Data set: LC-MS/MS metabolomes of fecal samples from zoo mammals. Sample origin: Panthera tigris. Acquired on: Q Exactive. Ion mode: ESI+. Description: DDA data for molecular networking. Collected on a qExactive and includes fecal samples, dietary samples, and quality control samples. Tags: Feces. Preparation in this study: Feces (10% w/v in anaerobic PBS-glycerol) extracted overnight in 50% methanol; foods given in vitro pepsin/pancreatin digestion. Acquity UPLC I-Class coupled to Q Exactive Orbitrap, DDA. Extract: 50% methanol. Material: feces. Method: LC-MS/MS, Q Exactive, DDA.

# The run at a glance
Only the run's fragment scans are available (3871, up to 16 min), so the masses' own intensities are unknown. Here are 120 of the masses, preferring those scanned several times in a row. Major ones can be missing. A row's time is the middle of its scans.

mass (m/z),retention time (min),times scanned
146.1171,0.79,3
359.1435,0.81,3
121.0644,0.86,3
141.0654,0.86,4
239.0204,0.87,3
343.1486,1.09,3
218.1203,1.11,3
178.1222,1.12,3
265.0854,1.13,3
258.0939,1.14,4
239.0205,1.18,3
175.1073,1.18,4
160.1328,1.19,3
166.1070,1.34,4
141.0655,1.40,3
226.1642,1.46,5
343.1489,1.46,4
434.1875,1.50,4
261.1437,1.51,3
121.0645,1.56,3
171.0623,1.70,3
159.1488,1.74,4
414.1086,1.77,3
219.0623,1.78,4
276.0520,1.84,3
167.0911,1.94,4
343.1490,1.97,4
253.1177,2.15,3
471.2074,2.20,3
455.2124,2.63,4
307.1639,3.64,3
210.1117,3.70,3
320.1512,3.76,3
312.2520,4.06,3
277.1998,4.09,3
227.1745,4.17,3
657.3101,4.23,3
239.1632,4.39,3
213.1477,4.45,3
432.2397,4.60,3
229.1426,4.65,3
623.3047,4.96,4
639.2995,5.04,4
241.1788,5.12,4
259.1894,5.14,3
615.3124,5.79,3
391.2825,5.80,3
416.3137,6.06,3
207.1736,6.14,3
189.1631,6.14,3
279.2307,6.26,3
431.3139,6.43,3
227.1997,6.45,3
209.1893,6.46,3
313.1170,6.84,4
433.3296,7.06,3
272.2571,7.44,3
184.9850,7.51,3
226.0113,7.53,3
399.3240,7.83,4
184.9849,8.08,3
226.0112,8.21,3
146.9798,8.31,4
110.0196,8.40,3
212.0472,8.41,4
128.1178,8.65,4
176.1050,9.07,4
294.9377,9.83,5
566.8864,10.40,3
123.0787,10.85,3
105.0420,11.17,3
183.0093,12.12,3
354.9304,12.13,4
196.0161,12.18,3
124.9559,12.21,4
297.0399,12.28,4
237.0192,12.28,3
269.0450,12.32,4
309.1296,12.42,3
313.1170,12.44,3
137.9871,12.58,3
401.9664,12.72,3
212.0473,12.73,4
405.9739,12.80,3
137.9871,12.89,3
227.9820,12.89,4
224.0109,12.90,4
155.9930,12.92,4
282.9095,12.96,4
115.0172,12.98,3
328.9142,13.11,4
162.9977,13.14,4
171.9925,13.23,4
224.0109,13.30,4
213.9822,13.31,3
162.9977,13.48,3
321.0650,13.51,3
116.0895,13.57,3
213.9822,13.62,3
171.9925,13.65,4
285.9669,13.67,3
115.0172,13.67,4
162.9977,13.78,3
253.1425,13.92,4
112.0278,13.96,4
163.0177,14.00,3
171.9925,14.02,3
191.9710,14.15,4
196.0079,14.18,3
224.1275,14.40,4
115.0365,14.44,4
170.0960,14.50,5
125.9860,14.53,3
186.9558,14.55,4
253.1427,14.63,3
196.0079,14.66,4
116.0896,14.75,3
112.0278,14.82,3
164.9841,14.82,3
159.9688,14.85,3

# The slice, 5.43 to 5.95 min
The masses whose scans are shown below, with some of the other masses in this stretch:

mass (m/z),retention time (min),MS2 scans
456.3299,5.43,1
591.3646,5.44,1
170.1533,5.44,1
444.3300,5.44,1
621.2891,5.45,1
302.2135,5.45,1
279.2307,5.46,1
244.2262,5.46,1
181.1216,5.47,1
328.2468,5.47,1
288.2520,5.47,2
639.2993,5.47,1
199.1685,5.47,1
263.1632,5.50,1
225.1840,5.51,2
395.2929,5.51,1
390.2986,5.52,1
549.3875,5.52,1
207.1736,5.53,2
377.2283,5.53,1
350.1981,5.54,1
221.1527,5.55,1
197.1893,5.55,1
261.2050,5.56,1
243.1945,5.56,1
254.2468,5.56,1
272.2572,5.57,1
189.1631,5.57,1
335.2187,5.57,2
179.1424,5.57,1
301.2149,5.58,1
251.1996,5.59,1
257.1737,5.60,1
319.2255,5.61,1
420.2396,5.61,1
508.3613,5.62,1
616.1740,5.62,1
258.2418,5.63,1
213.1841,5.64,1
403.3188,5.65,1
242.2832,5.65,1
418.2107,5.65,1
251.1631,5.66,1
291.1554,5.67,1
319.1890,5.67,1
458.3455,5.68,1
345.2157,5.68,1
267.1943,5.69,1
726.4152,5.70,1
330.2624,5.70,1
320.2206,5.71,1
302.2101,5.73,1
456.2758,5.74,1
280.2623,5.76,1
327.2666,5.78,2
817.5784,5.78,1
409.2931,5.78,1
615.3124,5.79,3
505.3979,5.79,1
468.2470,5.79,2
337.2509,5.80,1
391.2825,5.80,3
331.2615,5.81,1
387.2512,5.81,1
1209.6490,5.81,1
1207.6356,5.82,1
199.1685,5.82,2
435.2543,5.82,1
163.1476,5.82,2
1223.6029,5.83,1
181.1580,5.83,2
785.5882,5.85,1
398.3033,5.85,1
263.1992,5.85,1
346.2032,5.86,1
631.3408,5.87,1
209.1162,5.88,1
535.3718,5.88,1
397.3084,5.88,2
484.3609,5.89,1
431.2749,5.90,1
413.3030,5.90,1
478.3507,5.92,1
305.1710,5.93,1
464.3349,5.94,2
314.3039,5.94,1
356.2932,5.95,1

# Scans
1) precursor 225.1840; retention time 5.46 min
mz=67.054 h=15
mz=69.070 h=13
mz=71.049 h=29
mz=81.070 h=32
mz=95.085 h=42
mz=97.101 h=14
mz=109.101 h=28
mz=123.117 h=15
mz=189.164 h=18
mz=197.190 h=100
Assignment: Composition C14H25O2+; not identified further. Class: Fatty Acyls. Possibly formed in the source.
Peak assignments:
- m/z 197.190 C13H25O+ loss of CO
- m/z 189.164 C14H21+ loss of 2 H2O
- m/z 123.117 C9H15+
- m/z 109.101 C8H13+
- m/z 97.101 C7H13+
- m/z 95.085 C7H11+
- m/z 81.070 C6H9+
- m/z 71.049 C4H7O+
- m/z 69.070 C5H9+
- m/z 67.054 C5H7+

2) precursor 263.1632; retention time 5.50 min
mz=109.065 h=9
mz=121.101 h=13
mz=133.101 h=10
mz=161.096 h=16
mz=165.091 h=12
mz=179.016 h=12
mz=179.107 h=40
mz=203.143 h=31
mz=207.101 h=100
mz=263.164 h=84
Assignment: Composition C16H23O3+; not identified further.
Peak assignments:
- m/z 263.164 precursor
- m/z 207.101 C12H15O3+ loss of C4H8
- m/z 203.143 C14H19O+ loss of C2H4O2
- m/z 179.107 C11H15O2+ loss of C5H8O
- m/z 165.091 C10H13O2+ loss of C6H10O
- m/z 161.096 C11H13O+
- m/z 133.101 C10H13+
- m/z 121.101 C9H13+
- m/z 109.065 C7H9O+

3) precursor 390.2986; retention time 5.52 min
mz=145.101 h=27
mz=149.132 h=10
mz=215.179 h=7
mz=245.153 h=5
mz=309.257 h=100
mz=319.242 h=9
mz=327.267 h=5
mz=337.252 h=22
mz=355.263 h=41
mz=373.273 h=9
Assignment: Composition C24H40NO3+; not identified further. Class: Steroids and steroid derivatives.
Peak assignments:
- m/z 373.273 C24H37O3+ loss of NH3
- m/z 355.263 C24H35O2+ loss of H2O + NH3
- m/z 337.252 C24H33O+ loss of 2 H2O + NH3
- m/z 327.267 C23H35O+ loss of CH5NO2
- m/z 319.242 C24H31+
- m/z 309.257 C23H33+
- m/z 245.153 C16H21O2+
- m/z 215.179 C16H23+
- m/z 149.132 C11H17+
- m/z 145.101 C11H13+
Ranked candidates:
- CC(CCC(=O)O)C1CCC2C3=CCC4CCCCC4(C)C3CC(=O)C21C as [M+NH4]+ (in silico), p=0.07
- CC(CCC(=O)O)C1CCC2C3CCC4CC(N)CCC4(C)C3CC(=O)C12C as [M+H]+ (in silico), p=0.03
- something else, p=0.90

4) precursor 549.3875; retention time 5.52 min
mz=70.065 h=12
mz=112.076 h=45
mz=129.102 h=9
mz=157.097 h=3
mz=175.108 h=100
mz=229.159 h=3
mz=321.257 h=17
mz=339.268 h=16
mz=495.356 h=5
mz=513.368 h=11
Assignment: Likely formula C31H52N2O6 ([M+H]+, ion C31H53N2O6+). Class: Steroids and steroid derivatives.
Peak assignments:
- m/z 513.368 C31H49N2O4+ loss of 2 H2O
- m/z 339.268 C24H35O+
- m/z 175.108 C7H15N2O3+
- m/z 129.102 C6H13N2O+
- m/z 112.076 C6H10NO+
- m/z 70.065 C4H8N+
Ranked candidates for C31H52N2O6 [M+H]+:
- CC(=O)NC(CCCNC(=O)CCC(C)C1CCC2C3CCC4CC(O)CCC4(C)C3CC(O)C12C)C(=O)O, p=0.17
- CC(=O)NC(CCCNC(=O)CCC(C)C1CCC2C3C(O)CC4CC(O)CCC4(C)C3CCC12C)C(=O)O, p=0.14
- CC(=O)NCCCC(NC(=O)CCC(C)C1CCC2C3CCC4CC(O)CCC4(C)C3CC(O)C12C)C(=O)O (in silico), p=0.11
- CC(=O)NC(CCCNC(=O)CCC(C)C1CCC2C3CC(O)C4CC(O)CCC4(C)C3CCC12C)C(=O)O, p=0.09
- something else, p=0.49

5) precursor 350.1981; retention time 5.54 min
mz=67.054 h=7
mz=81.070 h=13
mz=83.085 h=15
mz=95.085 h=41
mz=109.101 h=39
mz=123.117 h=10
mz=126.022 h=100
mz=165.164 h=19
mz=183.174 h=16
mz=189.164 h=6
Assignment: Likely formula C16H31NO5S ([M+H]+, ion C16H32NO5S+). Class: Fatty Acyls.
Peak assignments:
- m/z 189.164 C14H21+
- m/z 183.174 C12H23O+
- m/z 165.164 C12H21+
- m/z 126.022 C2H8NO3S+
- m/z 123.117 C9H15+
- m/z 109.101 C8H13+
- m/z 95.085 C7H11+
- m/z 83.085 C6H11+
- m/z 81.070 C6H9+
- m/z 67.054 C5H7+

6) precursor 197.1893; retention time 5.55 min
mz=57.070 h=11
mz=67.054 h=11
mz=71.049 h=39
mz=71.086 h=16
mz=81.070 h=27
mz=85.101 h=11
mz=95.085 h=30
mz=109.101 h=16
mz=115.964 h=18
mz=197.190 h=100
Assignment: Composition C13H25O+; not identified further. Possibly formed in the source.
Peak assignments:
- m/z 197.190 precursor
- m/z 109.101 C8H13+ loss of C5H12O
- m/z 95.085 C7H11+
- m/z 85.101 C6H13+
- m/z 81.070 C6H9+
- m/z 71.086 C5H11+
- m/z 71.049 C4H7O+
- m/z 67.054 C5H7+
- m/z 57.070 C4H9+

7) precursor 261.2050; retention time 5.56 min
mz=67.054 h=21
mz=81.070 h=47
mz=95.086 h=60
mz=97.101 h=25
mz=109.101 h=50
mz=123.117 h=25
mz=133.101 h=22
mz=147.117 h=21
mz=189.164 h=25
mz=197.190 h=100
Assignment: Likely formula C14H28O4 ([M+H]+, ion C14H29O4+).
Peak assignments:
- m/z 197.190 C13H25O+ loss of CH2O2 + H2O
- m/z 189.164 C14H21+
- m/z 147.117 C11H15+
- m/z 133.101 C10H13+
- m/z 123.117 C9H15+
- m/z 109.101 C8H13+
- m/z 97.101 C7H13+
- m/z 95.086 C7H11+
- m/z 81.070 C6H9+
- m/z 67.054 C5H7+
Ranked candidates for C14H28O4 [M+H]+:
- 2,14-dihydroxytetradecanoic acid, O=C(O)C(O)CCCCCCCCCCCCO, p=0.43
- something else, p=0.57

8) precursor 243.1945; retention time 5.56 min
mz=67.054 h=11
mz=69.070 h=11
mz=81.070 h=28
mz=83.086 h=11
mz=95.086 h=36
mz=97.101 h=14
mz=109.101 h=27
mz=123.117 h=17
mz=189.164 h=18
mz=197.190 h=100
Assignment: Comes out with scan 7, and the two masses fit one molecule, C14H28O4, as [M+H]+ there and [M+H-H2O]+ here. So this ion is probably C14H27O3+.
Peak assignments:
- m/z 197.190 C13H25O+ loss of CH2O2
- m/z 189.164 C14H21+ loss of 3 H2O
- m/z 123.117 C9H15+
- m/z 109.101 C8H13+
- m/z 97.101 C7H13+
- m/z 95.086 C7H11+
- m/z 83.086 C6H11+
- m/z 81.070 C6H9+
- m/z 69.070 C5H9+
- m/z 67.054 C5H7+

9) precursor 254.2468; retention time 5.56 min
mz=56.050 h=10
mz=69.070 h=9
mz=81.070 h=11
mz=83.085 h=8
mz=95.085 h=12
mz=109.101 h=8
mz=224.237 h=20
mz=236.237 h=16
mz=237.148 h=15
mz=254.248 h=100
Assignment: Composition C16H32NO+; not identified further.
Peak assignments:
- m/z 254.248 precursor
- m/z 236.237 C16H30N+ loss of H2O
- m/z 224.237 C15H30N+ loss of CH2O
- m/z 109.101 C8H13+
- m/z 95.085 C7H11+
- m/z 83.085 C6H11+
- m/z 81.070 C6H9+
- m/z 69.070 C5H9+
- m/z 56.050 C3H6N+

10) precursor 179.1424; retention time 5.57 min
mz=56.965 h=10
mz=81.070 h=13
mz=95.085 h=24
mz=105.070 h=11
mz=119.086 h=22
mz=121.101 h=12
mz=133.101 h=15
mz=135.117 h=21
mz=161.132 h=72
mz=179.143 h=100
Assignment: Composition C12H19O+; not identified further.
Peak assignments:
- m/z 179.143 precursor
- m/z 161.132 C12H17+ loss of H2O
- m/z 135.117 C10H15+ loss of C2H4O
- m/z 133.101 C10H13+ loss of C2H6O
- m/z 121.101 C9H13+ loss of C3H6O
- m/z 119.086 C9H11+ loss of C3H8O
- m/z 105.070 C8H9+ loss of C4H10O
- m/z 95.085 C7H11+ loss of C5H8O
- m/z 81.070 C6H9+ loss of C6H10O

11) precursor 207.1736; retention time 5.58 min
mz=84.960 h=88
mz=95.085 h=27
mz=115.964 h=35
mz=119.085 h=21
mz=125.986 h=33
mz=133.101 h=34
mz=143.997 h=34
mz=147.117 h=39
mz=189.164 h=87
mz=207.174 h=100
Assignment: Composition C14H23O+; not identified further.
Peak assignments:
- m/z 207.174 precursor
- m/z 189.164 C14H21+ loss of H2O
- m/z 147.117 C11H15+ loss of C3H8O
- m/z 133.101 C10H13+ loss of C4H10O
- m/z 119.085 C9H11+ loss of C5H12O
- m/z 95.085 C7H11+

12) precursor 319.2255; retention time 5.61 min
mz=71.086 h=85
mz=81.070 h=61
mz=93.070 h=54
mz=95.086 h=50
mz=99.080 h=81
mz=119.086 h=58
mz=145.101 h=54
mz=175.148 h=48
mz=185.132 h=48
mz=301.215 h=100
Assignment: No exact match. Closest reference: FA 20:4;O ([M+H-H2O]+ 303.2319), shifted by +15.9949 (+O). 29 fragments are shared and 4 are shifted. Ion formula C20H31O3+. The scaffold is a hypothesis.
Peak assignments:
- m/z 301.215 C20H29O2+ loss of H2O
- m/z 175.148 C13H19+
- m/z 145.101 C11H13+
- m/z 119.086 C9H11+
- m/z 95.086 C7H11+
- m/z 93.070 C7H9+
- m/z 81.070 C6H9+

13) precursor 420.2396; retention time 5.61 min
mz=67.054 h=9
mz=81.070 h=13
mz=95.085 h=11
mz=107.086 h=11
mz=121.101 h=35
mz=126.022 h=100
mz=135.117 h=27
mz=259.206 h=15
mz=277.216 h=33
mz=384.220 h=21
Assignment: Likely formula C20H37NO6S ([M+H]+, ion C20H38NO6S+).
Peak assignments:
- m/z 384.220 C20H34NO4S+ loss of 2 H2O
- m/z 277.216 C18H29O2+
- m/z 259.206 C18H27O+
- m/z 135.117 C10H15+
- m/z 126.022 C2H8NO3S+
- m/z 121.101 C9H13+
- m/z 107.086 C8H11+
- m/z 95.085 C7H11+
- m/z 81.070 C6H9+
- m/z 67.054 C5H7+

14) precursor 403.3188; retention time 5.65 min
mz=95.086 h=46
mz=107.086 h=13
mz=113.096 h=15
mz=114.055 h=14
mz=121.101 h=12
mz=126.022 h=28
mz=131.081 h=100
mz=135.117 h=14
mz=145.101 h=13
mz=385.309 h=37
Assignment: Composition C26H43O3+; not identified further.
Peak assignments:
- m/z 385.309 C26H41O2+ loss of H2O
- m/z 145.101 C11H13+
- m/z 135.117 C10H15+
- m/z 121.101 C9H13+
- m/z 113.096 C7H13O+
- m/z 107.086 C8H11+
- m/z 95.086 C7H11+

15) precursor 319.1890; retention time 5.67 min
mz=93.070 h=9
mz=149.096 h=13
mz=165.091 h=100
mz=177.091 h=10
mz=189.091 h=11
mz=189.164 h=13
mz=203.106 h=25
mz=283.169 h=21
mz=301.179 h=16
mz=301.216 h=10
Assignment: Composition C19H27O4+; not identified further.
Peak assignments:
- m/z 301.179 C19H25O3+ loss of H2O
- m/z 283.169 C19H23O2+ loss of 2 H2O
- m/z 203.106 C13H15O2+
- m/z 189.164 C14H21+
- m/z 189.091 C12H13O2+
- m/z 177.091 C11H13O2+
- m/z 165.091 C10H13O2+
- m/z 149.096 C10H13O+
- m/z 93.070 C7H9+

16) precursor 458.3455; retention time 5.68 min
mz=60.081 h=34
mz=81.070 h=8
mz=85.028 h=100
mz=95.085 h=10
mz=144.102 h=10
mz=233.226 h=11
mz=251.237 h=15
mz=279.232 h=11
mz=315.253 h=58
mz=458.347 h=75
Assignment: Fragments are those of a acylcarnitine. Mass fits CAR 18:1;O2, C25H47NO6, as [M+H]+.
Peak assignments:
- m/z 458.347 precursor
- m/z 315.253 C18H35O4+
- m/z 279.232 C18H31O2+
- m/z 251.237 C17H31O+
- m/z 233.226 C17H29+
- m/z 144.102 C7H14NO2+
- m/z 95.085 C7H11+
- m/z 85.028 C4H5O2+
- m/z 81.070 C6H9+
- m/z 60.081 C3H10N+

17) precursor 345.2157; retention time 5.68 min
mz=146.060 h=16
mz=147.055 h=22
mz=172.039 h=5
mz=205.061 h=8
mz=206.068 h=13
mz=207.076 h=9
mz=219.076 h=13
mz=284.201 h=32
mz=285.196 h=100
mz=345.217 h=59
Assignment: Likely formula C20H28N2O3 ([M+H]+, ion C20H29N2O3+).
Peak assignments:
- m/z 345.217 precursor
- m/z 285.196 C18H25N2O+ loss of C2H4O2
- m/z 284.201 C19H26NO+ loss of CH3NO2
- m/z 219.076 C11H11N2O3+
- m/z 207.076 C10H11N2O3+
- m/z 206.068 C10H10N2O3+•
- m/z 205.061 C10H9N2O3+
- m/z 172.039 C10H6NO2+
- m/z 147.055 C8H7N2O+
- m/z 146.060 C9H8NO+

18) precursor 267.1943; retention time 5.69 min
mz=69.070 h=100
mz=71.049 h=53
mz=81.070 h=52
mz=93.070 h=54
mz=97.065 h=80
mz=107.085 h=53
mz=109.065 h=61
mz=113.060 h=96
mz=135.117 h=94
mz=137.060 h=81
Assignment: Composition C16H27O3+; not identified further.
Peak assignments:
- m/z 137.060 C8H9O2+
- m/z 135.117 C10H15+
- m/z 113.060 C6H9O2+
- m/z 109.065 C7H9O+
- m/z 107.085 C8H11+
- m/z 97.065 C6H9O+
- m/z 93.070 C7H9+
- m/z 81.070 C6H9+
- m/z 71.049 C4H7O+
- m/z 69.070 C5H9+

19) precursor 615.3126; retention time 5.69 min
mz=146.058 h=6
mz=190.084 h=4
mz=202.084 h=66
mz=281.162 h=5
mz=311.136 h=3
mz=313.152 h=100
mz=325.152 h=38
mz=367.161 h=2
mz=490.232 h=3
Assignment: [M+Na]+ of C33H44N4O6, probably Urobilinogen, CCC1=C(C)C(Cc2[nH]c(Cc3[nH]c(CC4NC(=O)C(C)=C4CC)c(C)c3CCC(=O)O)c(CCC(=O)O)c2C)NC1=O. Class: Tetrapyrroles and derivatives.
Peak assignments:
- m/z 325.152 C17H22N2NaO3+
- m/z 313.152 C16H22N2NaO3+
- m/z 281.162 C16H22N2NaO+
- m/z 202.084 C10H13NNaO2+
- m/z 146.058 C7H9NNaO+
Ranked candidates for C33H44N4O6 [M+Na]+:
- Urobilinogen, CCC1=C(C)C(Cc2[nH]c(Cc3[nH]c(CC4NC(=O)C(C)=C4CC)c(C)c3CCC(=O)O)c(CCC(=O)O)c2C)NC1=O, p=0.74
- CCC1=C(C)C(Cc2[nH]c(Cc3[nH]c(CC4NC(=O)C(CC)=C4C)c(C)c3CCC(=O)O)c(CCC(=O)O)c2C)NC1=O, p=0.08
- something else, p=0.18

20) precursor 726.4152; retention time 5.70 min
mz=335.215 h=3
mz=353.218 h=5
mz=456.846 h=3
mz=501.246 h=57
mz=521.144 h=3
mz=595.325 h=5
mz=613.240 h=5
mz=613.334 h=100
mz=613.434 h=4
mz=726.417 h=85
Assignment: Best ion formula, uncertain: C39H61NNaO10+.
Peak assignments:
- m/z 726.417 precursor
- m/z 613.334 C33H50NaO9+
- m/z 595.325 C33H48NaO8+
- m/z 353.218 C16H33O8+
Ranked candidates for C39H61NO10 [M+Na]+:
- CCC1CCCC(OC2CCC(N)C(C)O2)C(C)C(=O)C2=CC3C(C=CC4CC(OC5OC(C)C(OC)C(OC)C5OC)CC43)C2CC(=O)O1, p=0.39
- something else, p=0.61

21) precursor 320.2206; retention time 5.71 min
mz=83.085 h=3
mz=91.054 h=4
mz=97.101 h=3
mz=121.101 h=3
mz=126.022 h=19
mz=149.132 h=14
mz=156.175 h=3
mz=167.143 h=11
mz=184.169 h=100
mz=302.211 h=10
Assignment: Likely formula C19H29NO3 ([M+H]+, ion C19H30NO3+).
Peak assignments:
- m/z 302.211 C19H28NO2+ loss of H2O
- m/z 184.169 C11H22NO+
- m/z 167.143 C11H19O+
- m/z 149.132 C11H17+
Ranked candidates for C19H29NO3 [M+H]+:
- 11-[(2-phenylacetyl)amino]undecanoic acid, O=C(O)CCCCCCCCCCNC(=O)Cc1ccccc1, p=0.36
- something else, p=0.64

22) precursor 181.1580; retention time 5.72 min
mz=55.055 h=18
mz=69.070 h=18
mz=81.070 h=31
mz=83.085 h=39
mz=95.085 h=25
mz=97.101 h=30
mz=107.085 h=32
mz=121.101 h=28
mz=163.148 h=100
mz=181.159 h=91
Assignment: Composition C12H21O+; not identified further.
Peak assignments:
- m/z 181.159 precursor
- m/z 163.148 C12H19+ loss of H2O
- m/z 121.101 C9H13+ loss of C3H8O
- m/z 107.085 C8H11+ loss of C4H10O
- m/z 97.101 C7H13+ loss of C5H8O
- m/z 95.085 C7H11+ loss of C5H10O
- m/z 83.085 C6H11+ loss of C6H10O
- m/z 81.070 C6H9+
- m/z 69.070 C5H9+
- m/z 55.055 C4H7+

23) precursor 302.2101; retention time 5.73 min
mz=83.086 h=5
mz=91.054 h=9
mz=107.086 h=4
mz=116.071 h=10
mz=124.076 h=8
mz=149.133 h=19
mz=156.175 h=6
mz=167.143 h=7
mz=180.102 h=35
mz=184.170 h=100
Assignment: Appears at about the same time as scan 21, and together they fit one molecule, C19H29NO3, as [M+H]+ there and [M+H-H2O]+ here. That would make the ion C19H28NO2+.
Peak assignments:
- m/z 184.170 C11H22NO+
- m/z 180.102 C10H14NO2+
- m/z 167.143 C11H19O+
- m/z 156.175 C10H22N+
- m/z 149.133 C11H17+
- m/z 124.076 C7H10NO+
- m/z 116.071 C5H10NO2+
- m/z 107.086 C8H11+
- m/z 91.054 C7H7+
- m/z 83.086 C6H11+

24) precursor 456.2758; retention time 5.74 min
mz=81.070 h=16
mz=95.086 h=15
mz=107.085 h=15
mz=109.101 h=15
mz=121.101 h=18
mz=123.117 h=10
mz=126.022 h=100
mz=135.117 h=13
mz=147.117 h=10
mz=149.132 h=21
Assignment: Composition C24H42NO5S+; not identified further.
Peak assignments:
- m/z 149.132 C11H17+
- m/z 147.117 C11H15+
- m/z 135.117 C10H15+
- m/z 126.022 C2H8NO3S+
- m/z 123.117 C9H15+
- m/z 121.101 C9H13+
- m/z 109.101 C8H13+
- m/z 107.085 C8H11+
- m/z 95.086 C7H11+
- m/z 81.070 C6H9+

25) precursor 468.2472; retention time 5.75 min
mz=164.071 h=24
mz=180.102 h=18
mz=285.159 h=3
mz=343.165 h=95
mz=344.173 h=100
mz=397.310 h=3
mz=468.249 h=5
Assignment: Formula candidates: C26H34N3O5+, score 0.74. Top candidate: [M+H]+ of C26H33N3O5. Assuming C26H34N3O5+: assigned ions: 343.165 C19H23N2O4+, 180.102 C10H14NO2+, 164.071 C9H10NO2+.

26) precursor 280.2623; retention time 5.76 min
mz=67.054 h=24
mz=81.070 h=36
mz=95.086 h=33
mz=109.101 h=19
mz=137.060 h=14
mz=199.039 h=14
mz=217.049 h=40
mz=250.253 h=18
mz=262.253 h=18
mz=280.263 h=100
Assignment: Composition C18H34NO+; not identified further.
Peak assignments:
- m/z 280.263 precursor
- m/z 262.253 C18H32N+ loss of H2O
- m/z 250.253 C17H32N+ loss of CH2O
- m/z 109.101 C8H13+
- m/z 95.086 C7H11+
- m/z 81.070 C6H9+
- m/z 67.054 C5H7+

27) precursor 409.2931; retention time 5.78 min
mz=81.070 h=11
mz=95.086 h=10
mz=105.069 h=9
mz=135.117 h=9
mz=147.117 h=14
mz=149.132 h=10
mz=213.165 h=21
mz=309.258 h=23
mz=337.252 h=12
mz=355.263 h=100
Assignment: Likely formula C24H40O5 ([M+H]+, ion C24H41O5+). Class: Steroids and steroid derivatives.
Peak assignments:
- m/z 355.263 C24H35O2+ loss of 3 H2O
- m/z 337.252 C24H33O+
- m/z 309.258 C23H33+
- m/z 149.132 C11H17+
- m/z 147.117 C11H15+
- m/z 135.117 C10H15+
- m/z 105.069 C8H9+
- m/z 95.086 C7H11+
- m/z 81.070 C6H9+
Ranked candidates for C24H40O5 [M+H]+:
- Muricholic acid, CC(CCC(=O)O)C1CCC2C3C(O)C(O)C4CC(O)CCC4(C)C3CCC12C, p=0.13
- CC(CCC(=O)O)C1CCC2C3C(O)CC4CC(O)CCC4(C)C3C(O)CC12C, p=0.04
- 3alpha,11beta,12beta-Trihydroxy-5beta-cholan-24-oic Acid, CC(CCC(=O)O)C1CCC2C3CCC4CC(O)CCC4(C)C3C(O)C(O)C12C, p=0.04
- CC(CCC(=O)O)C1CC(O)C2C3CCC4CC(O)CCC4(C)C3C(O)CC12C, p=0.03
- something else, p=0.76

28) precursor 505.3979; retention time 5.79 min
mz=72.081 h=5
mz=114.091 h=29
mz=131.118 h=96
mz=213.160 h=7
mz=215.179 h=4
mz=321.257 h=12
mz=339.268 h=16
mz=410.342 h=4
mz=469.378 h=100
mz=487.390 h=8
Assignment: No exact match. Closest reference: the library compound, CC(CCC(=O)OC1CCNCC1)C1CCC2C3CC(O)C4CC(O)CCC4(C)C3CCC12C ([M+H]+ 476.3734), shifted by +29.0265 (+CH3N). 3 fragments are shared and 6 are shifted. So [M+H]+ of C30H52N2O4. The formula is firmer than the structure.
Peak assignments:
- m/z 487.390 C30H51N2O3+ loss of H2O
- m/z 469.378 C30H49N2O2+ loss of 2 H2O
- m/z 213.160 C11H21N2O2+
- m/z 131.118 C6H15N2O+

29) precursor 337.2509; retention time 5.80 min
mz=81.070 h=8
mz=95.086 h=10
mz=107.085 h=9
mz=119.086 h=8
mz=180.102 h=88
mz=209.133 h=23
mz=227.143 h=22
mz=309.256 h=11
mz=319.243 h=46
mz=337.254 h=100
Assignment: Best ion formula, uncertain: C24H33O+. A better scan would help confirm this.
Peak assignments:
- m/z 337.254 precursor
- m/z 319.243 C24H31+ loss of H2O
- m/z 227.143 C16H19O+
- m/z 209.133 C16H17+
- m/z 119.086 C9H11+
- m/z 107.085 C8H11+
- m/z 95.086 C7H11+
- m/z 81.070 C6H9+

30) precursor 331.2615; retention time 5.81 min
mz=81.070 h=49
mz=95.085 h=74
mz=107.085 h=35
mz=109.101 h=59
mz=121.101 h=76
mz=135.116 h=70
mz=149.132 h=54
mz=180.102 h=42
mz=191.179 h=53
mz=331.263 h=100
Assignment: Composition C22H35O2+; not identified further.
Peak assignments:
- m/z 331.263 precursor
- m/z 191.179 C14H23+
- m/z 149.132 C11H17+
- m/z 135.116 C10H15+
- m/z 121.101 C9H13+
- m/z 109.101 C8H13+
- m/z 107.085 C8H11+
- m/z 95.085 C7H11+
- m/z 81.070 C6H9+

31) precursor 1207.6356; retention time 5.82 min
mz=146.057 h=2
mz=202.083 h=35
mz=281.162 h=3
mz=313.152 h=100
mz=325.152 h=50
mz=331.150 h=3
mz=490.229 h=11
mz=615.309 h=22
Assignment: Elutes with scan 19, and the two masses fit one molecule, C33H44N4O6, as [M+Na]+ there and [2M+Na]+ here. So this ion is probably C66H88N8NaO12+.

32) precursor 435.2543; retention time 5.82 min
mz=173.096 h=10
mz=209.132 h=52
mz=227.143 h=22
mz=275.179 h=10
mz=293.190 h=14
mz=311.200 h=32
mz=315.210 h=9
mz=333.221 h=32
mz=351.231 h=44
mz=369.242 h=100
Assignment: Formula candidates: C25H39O4S+, score 0.52. Assuming C25H39O4S+: assigned ions: 369.242 C24H33O3+, 351.231 C24H31O2+, 333.221 C24H29O+, 315.210 C24H27+, 311.200 C21H27O2+, 227.143 C16H19O+, 209.132 C16H17+, 173.096 C12H13O+.

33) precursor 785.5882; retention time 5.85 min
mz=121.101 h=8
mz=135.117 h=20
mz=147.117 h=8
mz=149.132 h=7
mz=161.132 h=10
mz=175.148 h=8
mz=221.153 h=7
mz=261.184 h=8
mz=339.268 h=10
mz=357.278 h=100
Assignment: Composition C48H81O8+; not identified further. Class: Steroids and steroid derivatives.
Peak assignments:
- m/z 357.278 C24H37O2+
- m/z 339.268 C24H35O+
- m/z 261.184 C17H25O2+
- m/z 221.153 C14H21O2+
- m/z 175.148 C13H19+
- m/z 161.132 C12H17+
- m/z 149.132 C11H17+
- m/z 147.117 C11H15+
- m/z 135.117 C10H15+
- m/z 121.101 C9H13+

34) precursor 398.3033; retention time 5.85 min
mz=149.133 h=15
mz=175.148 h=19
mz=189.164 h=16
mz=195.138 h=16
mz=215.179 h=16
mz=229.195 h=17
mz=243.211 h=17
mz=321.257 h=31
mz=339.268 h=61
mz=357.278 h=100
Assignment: Best ion formula, uncertain: C26H40NO2+.
Peak assignments:
- m/z 357.278 C24H37O2+ loss of C2H3N
- m/z 339.268 C24H35O+ loss of C2H5NO
- m/z 321.257 C24H33+ loss of C2H7NO2
- m/z 243.211 C18H27+
- m/z 229.195 C17H25+
- m/z 215.179 C16H23+
- m/z 195.138 C12H19O2+
- m/z 189.164 C14H21+
- m/z 175.148 C13H19+
- m/z 149.133 C11H17+
Ranked candidates for C26H43NO4 [M+H-2H2O]+:
- CC(=O)NC1CC2CC(O)CCC2(C)C2CCC3(C)C(C(C)CCC(=O)O)CCC3C12, p=0.10
- CC(=O)NC1CCC2(C)C(C1)CC(O)C1C2CCC2(C)C(C(C)CCC(=O)O)CCC12 (in silico), p=0.07
- something else, p=0.83

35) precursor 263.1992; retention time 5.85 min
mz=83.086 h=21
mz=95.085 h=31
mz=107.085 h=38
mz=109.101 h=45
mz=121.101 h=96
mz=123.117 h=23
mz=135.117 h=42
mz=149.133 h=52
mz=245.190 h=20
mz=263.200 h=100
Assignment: Composition C17H27O2+; not identified further.
Peak assignments:
- m/z 263.200 precursor
- m/z 245.190 C17H25O+ loss of H2O
- m/z 149.133 C11H17+
- m/z 135.117 C10H15+
- m/z 123.117 C9H15+
- m/z 121.101 C9H13+
- m/z 109.101 C8H13+
- m/z 107.085 C8H11+
- m/z 95.085 C7H11+
- m/z 83.086 C6H11+

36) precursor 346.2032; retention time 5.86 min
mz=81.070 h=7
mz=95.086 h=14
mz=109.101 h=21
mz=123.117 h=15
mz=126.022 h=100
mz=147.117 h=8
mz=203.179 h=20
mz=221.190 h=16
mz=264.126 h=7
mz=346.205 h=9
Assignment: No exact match. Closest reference: FA 11:1 amide of taurine ([M+H]+ 292.1577), shifted by +54.0470 (+C4H6). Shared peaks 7, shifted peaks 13. That gives C17H31NO4S ([M+H]+). The formula is firmer than the structure.
Peak assignments:
- m/z 346.205 precursor
- m/z 221.190 C15H25O+
- m/z 203.179 C15H23+
- m/z 147.117 C11H15+
- m/z 126.022 C2H8NO3S+
- m/z 123.117 C9H15+
- m/z 109.101 C8H13+
- m/z 95.086 C7H11+
- m/z 81.070 C6H9+

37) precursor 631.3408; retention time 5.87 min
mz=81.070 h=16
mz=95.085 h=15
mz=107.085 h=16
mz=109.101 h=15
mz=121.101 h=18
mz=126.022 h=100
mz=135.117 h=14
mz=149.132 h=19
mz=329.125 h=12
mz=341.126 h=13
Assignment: Low-mass fragments fit 149.132 C11H17+, 135.117 C10H15+, 121.101 C9H13+, 109.101 C8H13+, 107.085 C8H11+, 95.085 C7H11+, 81.070 C6H9+.

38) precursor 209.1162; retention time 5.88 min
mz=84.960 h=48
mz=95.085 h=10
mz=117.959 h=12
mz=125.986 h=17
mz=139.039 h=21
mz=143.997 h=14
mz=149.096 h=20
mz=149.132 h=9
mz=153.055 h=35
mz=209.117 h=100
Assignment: Composition C12H17O3+; not identified further.
Peak assignments:
- m/z 209.117 precursor
- m/z 153.055 C8H9O3+ loss of C4H8
- m/z 149.096 C10H13O+ loss of C2H4O2
- m/z 139.039 C7H7O3+ loss of C5H10
- m/z 95.085 C7H11+

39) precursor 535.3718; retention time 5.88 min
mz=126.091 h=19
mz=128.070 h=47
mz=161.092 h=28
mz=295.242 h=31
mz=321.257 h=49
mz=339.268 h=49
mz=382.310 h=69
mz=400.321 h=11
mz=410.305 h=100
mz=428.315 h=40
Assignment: Likely formula C30H50N2O6 ([M+H]+, ion C30H51N2O6+). Class: Steroids and steroid derivatives.
Peak assignments:
- m/z 428.315 C27H42NO3+
- m/z 410.305 C27H40NO2+
- m/z 400.321 C26H42NO2+
- m/z 382.310 C26H40NO+
- m/z 339.268 C24H35O+
- m/z 295.242 C22H31+
- m/z 161.092 C6H13N2O3+
- m/z 128.070 C6H10NO2+
- m/z 126.091 C7H12NO+
Ranked candidates for C30H50N2O6 [M+H]+:
- CC(CCC(=O)N(C)CC(=O)N(C)CC(=O)O)C1CCC2C3C(O)CC4CC(O)CCC4(C)C3CCC12C, p=0.05
- CC(NC(=O)C(C)NC(=O)CCC(C)C1CCC2C3CCC4CC(O)CCC4(C)C3CC(O)C12C)C(=O)O (in silico), p=0.05
- something else, p=0.90

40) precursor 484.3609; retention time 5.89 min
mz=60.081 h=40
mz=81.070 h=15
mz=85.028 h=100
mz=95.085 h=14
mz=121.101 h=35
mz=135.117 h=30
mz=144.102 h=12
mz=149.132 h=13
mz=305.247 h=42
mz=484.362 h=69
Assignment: acylcarnitine; CAR 20:2;O2; C27H49NO6; [M+H]+.
Peak assignments:
- m/z 484.362 precursor
- m/z 305.247 C20H33O2+
- m/z 149.132 C11H17+
- m/z 144.102 C7H14NO2+
- m/z 135.117 C10H15+
- m/z 121.101 C9H13+
- m/z 95.085 C7H11+
- m/z 85.028 C4H5O2+
- m/z 81.070 C6H9+
- m/z 60.081 C3H10N+

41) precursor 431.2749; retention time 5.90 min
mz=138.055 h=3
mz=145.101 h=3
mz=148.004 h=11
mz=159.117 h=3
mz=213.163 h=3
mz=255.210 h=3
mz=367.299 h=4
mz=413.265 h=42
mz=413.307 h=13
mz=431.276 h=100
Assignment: Composition C24H40NaO5+; not identified further.
Peak assignments:
- m/z 431.276 precursor
- m/z 413.265 C24H38NaO4+ loss of H2O
- m/z 255.210 C19H27+
- m/z 213.163 C16H21+
- m/z 159.117 C12H15+
- m/z 145.101 C11H13+

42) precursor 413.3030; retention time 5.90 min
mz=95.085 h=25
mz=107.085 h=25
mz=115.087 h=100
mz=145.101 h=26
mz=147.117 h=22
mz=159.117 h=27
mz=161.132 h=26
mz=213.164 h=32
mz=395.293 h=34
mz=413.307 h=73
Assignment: Neutral losses: H2O to 395.293. Low-mass fragments fit 161.132 C12H17+, 159.117 C12H15+, 147.117 C11H15+, 145.101 C11H13+, 115.087 C5H11N2O+, 107.085 C8H11+, 95.085 C7H11+.

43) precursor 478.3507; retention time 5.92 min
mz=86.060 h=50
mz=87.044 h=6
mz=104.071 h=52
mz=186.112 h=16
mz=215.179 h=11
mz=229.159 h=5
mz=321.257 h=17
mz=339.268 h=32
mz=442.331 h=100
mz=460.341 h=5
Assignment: Likely formula C28H47NO5 ([M+H]+, ion C28H48NO5+). Class: Steroids and steroid derivatives.
Peak assignments:
- m/z 460.341 C28H46NO4+ loss of H2O
- m/z 442.331 C28H44NO3+ loss of 2 H2O
- m/z 229.159 C16H21O+
- m/z 215.179 C16H23+
- m/z 186.112 C9H16NO3+
- m/z 104.071 C4H10NO2+
- m/z 87.044 C4H7O2+
- m/z 86.060 C4H8NO+
Ranked candidates for C28H47NO5 [M+H]+:
- CC(CCC(=O)NCCCC(=O)O)C1CCC2C3CCC4CC(O)CCC4(C)C3CC(O)C12C (in silico), p=0.12
- something else, p=0.88

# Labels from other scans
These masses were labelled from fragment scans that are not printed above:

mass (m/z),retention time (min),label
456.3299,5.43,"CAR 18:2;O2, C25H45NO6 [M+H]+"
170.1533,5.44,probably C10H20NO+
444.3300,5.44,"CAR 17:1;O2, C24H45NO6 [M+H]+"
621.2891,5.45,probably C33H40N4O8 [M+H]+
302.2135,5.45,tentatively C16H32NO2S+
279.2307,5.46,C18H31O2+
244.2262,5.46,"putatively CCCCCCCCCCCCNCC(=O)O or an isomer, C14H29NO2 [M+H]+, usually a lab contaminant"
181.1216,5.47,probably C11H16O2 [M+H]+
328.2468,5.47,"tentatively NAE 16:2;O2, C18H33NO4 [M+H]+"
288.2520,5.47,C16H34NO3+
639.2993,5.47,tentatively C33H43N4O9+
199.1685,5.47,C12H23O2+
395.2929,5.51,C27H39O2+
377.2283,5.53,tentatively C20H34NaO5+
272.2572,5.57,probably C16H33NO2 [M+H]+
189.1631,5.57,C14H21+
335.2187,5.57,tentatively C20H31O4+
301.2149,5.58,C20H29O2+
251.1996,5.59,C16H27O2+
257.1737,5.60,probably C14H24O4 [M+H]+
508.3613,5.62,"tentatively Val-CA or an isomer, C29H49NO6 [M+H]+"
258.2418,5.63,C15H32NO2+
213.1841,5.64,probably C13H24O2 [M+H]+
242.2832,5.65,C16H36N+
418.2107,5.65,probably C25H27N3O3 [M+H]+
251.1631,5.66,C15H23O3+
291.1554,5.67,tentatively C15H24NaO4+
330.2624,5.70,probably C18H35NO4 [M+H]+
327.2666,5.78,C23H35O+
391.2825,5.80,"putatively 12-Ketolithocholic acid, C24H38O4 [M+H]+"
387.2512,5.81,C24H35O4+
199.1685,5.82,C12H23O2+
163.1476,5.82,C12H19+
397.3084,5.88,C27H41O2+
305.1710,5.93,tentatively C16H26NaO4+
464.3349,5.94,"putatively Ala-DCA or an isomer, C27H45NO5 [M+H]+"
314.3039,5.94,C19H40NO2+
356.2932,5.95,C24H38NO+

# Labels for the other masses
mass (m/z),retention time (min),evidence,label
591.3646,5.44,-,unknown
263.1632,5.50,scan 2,C16H23O3+
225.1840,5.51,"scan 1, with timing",probably [M+H-2H2O]+ of the molecule that gives 261.2050 (C14H28O4)
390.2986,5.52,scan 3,C24H40NO3+
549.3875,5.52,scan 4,probably C31H52N2O6 [M+H]+
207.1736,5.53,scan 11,C14H23O+
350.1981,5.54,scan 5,probably C16H31NO5S [M+H]+
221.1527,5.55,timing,probably [M+H-2H2O]+ of the molecule that gives 257.1737 (C14H24O4)
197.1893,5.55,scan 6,C13H25O+
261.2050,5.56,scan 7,probably C14H28O4 [M+H]+
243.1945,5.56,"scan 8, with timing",probably [M+H-H2O]+ of the molecule that gives 261.2050 (C14H28O4)
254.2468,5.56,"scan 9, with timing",probably [M+H-H2O]+ of the molecule that gives 272.2572 (C16H33NO2)
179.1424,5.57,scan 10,C12H19O+
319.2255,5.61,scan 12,C20H31O3+
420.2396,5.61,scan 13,probably C20H37NO6S [M+H]+
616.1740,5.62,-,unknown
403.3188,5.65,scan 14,C26H43O3+
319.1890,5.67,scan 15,C19H27O4+
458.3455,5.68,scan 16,"CAR 18:1;O2, C25H47NO6 [M+H]+"
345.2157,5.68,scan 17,probably C20H28N2O3 [M+H]+
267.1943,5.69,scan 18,C16H27O3+
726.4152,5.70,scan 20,tentatively C39H61NNaO10+
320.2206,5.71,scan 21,probably C19H29NO3 [M+H]+
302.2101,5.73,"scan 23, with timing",probably [M+H-H2O]+ of the molecule that gives 320.2206 (C19H29NO3)
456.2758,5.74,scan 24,C24H42NO5S+
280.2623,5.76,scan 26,C18H34NO+
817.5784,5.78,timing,probably [2M+H]+ of the molecule that gives 409.2931 (C24H40O5)
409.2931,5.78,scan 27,probably C24H40O5 [M+H]+
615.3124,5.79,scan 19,"likely Urobilinogen, C33H44N4O6 [M+Na]+"
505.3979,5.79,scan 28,probably C30H52N2O4 [M+H]+
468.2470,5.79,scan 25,unknown
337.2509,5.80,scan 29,tentatively C24H33O+
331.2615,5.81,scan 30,C22H35O2+
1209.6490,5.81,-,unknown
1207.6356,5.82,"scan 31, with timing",probably [2M+Na]+ of the molecule that gives 615.3124 (likely Urobilinogen)
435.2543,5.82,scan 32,unknown
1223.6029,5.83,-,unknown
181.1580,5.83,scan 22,C12H21O+
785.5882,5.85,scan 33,C48H81O8+
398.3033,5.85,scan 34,tentatively C26H40NO2+
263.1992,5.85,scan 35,C17H27O2+
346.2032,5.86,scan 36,probably C17H31NO4S [M+H]+
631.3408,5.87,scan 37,unknown
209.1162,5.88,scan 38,C12H17O3+
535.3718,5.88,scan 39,probably C30H50N2O6 [M+H]+
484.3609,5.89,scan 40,"CAR 20:2;O2, C27H49NO6 [M+H]+"
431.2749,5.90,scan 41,C24H40NaO5+
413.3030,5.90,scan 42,unknown
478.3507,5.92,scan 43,probably C28H47NO5 [M+H]+

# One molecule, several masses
- At 5.56 min, 3 masses probably come from one molecule, C14H28O4: 261.2050 [M+H]+, 243.1945 [M+H-H2O]+ and 225.1840 [M+H-2H2O]+.
- At 5.57 min, 2 masses probably come from one molecule, C16H33NO2: 272.2572 [M+H]+ and 254.2468 [M+H-H2O]+.
- At 5.60 min, 2 masses probably come from one molecule, C14H24O4: 257.1737 [M+H]+ and 221.1527 [M+H-2H2O]+.
- At 5.71 min, 2 masses probably come from one molecule, C19H29NO3: 320.2206 [M+H]+ and 302.2101 [M+H-H2O]+.
- At 5.78 min, 2 masses probably come from one molecule, C24H40O5: 409.2931 [M+H]+ and 817.5784 [2M+H]+.
- At 5.79 min, 2 masses probably come from one molecule, likely Urobilinogen (C33H44N4O6): 615.3124 [M+Na]+ and 1207.6356 [2M+Na]+.